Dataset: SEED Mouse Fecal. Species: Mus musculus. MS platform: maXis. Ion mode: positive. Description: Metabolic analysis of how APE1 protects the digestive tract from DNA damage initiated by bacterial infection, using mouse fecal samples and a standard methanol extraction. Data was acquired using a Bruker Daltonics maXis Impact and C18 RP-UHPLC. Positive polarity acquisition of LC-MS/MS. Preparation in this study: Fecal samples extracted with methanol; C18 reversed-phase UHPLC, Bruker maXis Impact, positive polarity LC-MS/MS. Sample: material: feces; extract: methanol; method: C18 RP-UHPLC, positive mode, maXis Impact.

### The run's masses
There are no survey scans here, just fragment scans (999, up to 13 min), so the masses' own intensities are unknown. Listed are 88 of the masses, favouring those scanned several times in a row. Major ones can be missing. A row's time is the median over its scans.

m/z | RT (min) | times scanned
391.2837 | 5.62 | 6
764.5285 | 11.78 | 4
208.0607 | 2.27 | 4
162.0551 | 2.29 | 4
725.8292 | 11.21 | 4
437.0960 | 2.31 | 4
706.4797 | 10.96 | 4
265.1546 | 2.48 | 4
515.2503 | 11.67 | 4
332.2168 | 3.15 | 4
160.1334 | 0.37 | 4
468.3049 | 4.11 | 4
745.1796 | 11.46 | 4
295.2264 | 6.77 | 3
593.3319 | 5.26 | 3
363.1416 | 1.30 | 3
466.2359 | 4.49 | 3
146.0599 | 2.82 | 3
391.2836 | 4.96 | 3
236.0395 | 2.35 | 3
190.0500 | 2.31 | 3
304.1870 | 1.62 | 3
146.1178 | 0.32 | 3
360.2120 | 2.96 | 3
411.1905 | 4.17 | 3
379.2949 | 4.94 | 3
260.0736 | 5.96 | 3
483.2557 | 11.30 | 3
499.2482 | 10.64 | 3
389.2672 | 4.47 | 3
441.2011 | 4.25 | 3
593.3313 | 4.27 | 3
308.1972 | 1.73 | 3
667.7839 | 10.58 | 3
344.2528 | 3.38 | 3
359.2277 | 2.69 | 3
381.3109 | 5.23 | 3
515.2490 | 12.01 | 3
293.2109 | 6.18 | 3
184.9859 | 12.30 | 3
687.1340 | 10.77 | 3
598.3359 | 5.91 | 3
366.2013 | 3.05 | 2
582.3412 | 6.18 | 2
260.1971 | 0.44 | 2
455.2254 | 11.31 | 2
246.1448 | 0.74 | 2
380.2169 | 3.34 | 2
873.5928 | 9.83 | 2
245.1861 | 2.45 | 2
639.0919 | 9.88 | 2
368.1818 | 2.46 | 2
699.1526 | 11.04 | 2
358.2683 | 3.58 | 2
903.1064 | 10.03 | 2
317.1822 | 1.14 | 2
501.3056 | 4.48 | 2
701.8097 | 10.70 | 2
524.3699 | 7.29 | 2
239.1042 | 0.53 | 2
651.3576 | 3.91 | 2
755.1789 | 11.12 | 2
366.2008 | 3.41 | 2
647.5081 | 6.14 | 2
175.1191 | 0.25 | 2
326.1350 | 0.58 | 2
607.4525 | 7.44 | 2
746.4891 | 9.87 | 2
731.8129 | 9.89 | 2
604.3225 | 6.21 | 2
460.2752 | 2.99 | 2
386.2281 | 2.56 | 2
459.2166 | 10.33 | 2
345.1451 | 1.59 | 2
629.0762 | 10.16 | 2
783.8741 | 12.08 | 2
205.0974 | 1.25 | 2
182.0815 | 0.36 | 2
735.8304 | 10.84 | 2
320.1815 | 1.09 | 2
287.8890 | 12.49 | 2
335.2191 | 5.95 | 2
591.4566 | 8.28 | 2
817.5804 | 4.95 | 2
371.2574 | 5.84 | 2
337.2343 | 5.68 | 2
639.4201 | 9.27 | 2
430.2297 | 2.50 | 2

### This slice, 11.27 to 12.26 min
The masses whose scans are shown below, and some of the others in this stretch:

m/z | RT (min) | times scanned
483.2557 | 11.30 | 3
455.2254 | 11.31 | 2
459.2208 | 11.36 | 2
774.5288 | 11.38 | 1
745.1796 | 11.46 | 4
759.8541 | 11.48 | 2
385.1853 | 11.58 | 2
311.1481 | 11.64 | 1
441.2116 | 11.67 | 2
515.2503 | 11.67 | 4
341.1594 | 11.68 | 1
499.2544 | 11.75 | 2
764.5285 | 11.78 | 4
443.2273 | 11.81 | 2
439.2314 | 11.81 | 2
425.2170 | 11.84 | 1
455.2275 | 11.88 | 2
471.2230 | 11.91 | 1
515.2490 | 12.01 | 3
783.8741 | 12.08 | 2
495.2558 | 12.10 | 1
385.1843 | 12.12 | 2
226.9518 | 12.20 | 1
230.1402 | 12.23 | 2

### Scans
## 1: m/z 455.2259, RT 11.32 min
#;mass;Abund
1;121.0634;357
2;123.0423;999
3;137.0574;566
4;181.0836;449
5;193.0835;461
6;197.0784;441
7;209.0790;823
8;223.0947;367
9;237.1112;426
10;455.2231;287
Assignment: Likely formula C21H36O9 ([M+Na]+, ion C21H36NaO9+). (p = 0.83).
Peak formulas, by exact mass: 123.0423 C5H8NaO2+; 137.0574 C6H10NaO2+; 181.0836 C8H14NaO3+; 193.0835 C9H14NaO3+; 197.0784 C8H14NaO4+; 209.0790 C9H14NaO4+; 223.0947 C10H16NaO4+; 237.1112 C13H17O4+; 455.2231 precursor

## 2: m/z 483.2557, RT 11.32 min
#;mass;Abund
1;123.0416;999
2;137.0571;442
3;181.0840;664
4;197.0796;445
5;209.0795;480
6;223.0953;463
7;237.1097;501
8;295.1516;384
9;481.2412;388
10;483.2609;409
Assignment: No annotation.

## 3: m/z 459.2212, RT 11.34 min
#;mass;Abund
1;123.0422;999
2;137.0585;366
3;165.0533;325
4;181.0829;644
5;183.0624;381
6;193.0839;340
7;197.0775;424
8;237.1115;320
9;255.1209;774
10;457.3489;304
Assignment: Ion formula probably C20H36NaO10+. Another ion of the same compound would help confirm this. (p = 0.59).
Peak formulas, by exact mass: 123.0422 C5H8NaO2+; 181.0829 C8H14NaO3+; 183.0624 C7H12NaO4+; 193.0839 C9H14NaO3+; 197.0775 C8H14NaO4+; 237.1115 C13H17O4+; 255.1209 C11H20NaO5+

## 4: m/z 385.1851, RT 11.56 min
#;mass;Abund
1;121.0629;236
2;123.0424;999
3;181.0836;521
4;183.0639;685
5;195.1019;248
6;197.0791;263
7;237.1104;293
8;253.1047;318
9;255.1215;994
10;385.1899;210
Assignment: Ion formula probably C17H30NaO8+. (p = 0.60).
Peak formulas, by exact mass: 121.0629 C6H10NaO+; 123.0424 C5H8NaO2+; 181.0836 C8H14NaO3+; 195.1019 C11H15O3+; 197.0791 C8H14NaO4+; 237.1104 C11H18NaO4+; 253.1047 C11H18NaO5+; 255.1215 C13H19O5+

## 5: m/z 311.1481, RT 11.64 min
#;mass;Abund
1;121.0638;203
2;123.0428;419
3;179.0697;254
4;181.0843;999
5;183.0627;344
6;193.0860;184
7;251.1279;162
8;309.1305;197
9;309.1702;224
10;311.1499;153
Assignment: Ion formula probably C16H23O6+. The call may need more than this one scan.

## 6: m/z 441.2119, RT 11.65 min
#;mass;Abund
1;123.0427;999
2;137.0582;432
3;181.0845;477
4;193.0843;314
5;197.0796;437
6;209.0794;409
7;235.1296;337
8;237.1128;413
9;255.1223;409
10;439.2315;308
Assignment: Candidate ion formulas, none certain: C23H29N4O5+, score 0.28.

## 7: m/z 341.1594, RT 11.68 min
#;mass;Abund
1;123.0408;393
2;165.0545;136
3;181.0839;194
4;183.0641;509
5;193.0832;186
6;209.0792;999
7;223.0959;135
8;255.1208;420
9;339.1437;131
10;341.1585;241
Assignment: Not annotated.

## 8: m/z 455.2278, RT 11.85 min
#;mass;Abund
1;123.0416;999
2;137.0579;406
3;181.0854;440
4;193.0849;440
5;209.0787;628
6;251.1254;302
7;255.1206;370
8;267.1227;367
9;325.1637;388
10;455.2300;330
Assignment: Not annotated.

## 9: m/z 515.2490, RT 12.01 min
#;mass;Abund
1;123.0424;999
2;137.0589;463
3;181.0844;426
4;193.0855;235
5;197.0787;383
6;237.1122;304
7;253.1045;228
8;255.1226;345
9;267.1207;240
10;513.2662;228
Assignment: Not annotated.

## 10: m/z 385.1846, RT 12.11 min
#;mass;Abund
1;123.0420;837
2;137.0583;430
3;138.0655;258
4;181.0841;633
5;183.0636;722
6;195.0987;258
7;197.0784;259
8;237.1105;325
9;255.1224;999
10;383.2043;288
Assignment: Ion formula probably C17H30NaO8+. (p = 0.60).
Peak formulas, by exact mass: 123.0420 C5H8NaO2+; 181.0841 C8H14NaO3+; 183.0636 C7H12NaO4+; 195.0987 C9H16NaO3+; 197.0784 C8H14NaO4+; 237.1105 C11H18NaO4+; 255.1224 C13H19O5+

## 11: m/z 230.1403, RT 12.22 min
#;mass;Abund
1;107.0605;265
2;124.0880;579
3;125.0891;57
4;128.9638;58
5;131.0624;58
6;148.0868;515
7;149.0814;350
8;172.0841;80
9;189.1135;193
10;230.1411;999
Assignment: Ion formula probably C12H16N5+. A better scan would help confirm this. (p = 0.81).
Peak formulas, by exact mass: 107.0605 C6H7N2+; 148.0868 C8H10N3+ (loss of C4H6N2); 149.0814 C7H9N4+ (loss of C5H7N); 189.1135 C10H13N4+ (loss of C2H3N); 230.1411 precursor

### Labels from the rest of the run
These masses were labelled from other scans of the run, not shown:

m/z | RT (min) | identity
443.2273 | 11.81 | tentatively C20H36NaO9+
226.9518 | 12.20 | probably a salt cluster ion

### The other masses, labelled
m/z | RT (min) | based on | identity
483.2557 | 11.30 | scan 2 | unlabelled
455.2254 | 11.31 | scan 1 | probably C21H36O9 [M+Na]+
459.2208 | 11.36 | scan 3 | tentatively C20H36NaO10+
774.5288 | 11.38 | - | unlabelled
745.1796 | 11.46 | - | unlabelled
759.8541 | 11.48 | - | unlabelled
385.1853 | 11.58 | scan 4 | tentatively C17H30NaO8+
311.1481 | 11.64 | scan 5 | tentatively C16H23O6+
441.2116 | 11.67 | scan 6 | unlabelled
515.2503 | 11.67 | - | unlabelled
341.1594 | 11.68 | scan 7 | unlabelled
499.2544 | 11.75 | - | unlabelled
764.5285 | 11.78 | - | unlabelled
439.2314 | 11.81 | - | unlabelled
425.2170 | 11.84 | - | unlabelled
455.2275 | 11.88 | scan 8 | unlabelled
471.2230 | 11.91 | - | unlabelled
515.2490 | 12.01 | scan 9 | unlabelled
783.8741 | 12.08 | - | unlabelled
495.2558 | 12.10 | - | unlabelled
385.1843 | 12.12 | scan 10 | tentatively C17H30NaO8+
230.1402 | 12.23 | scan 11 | tentatively C12H16N5+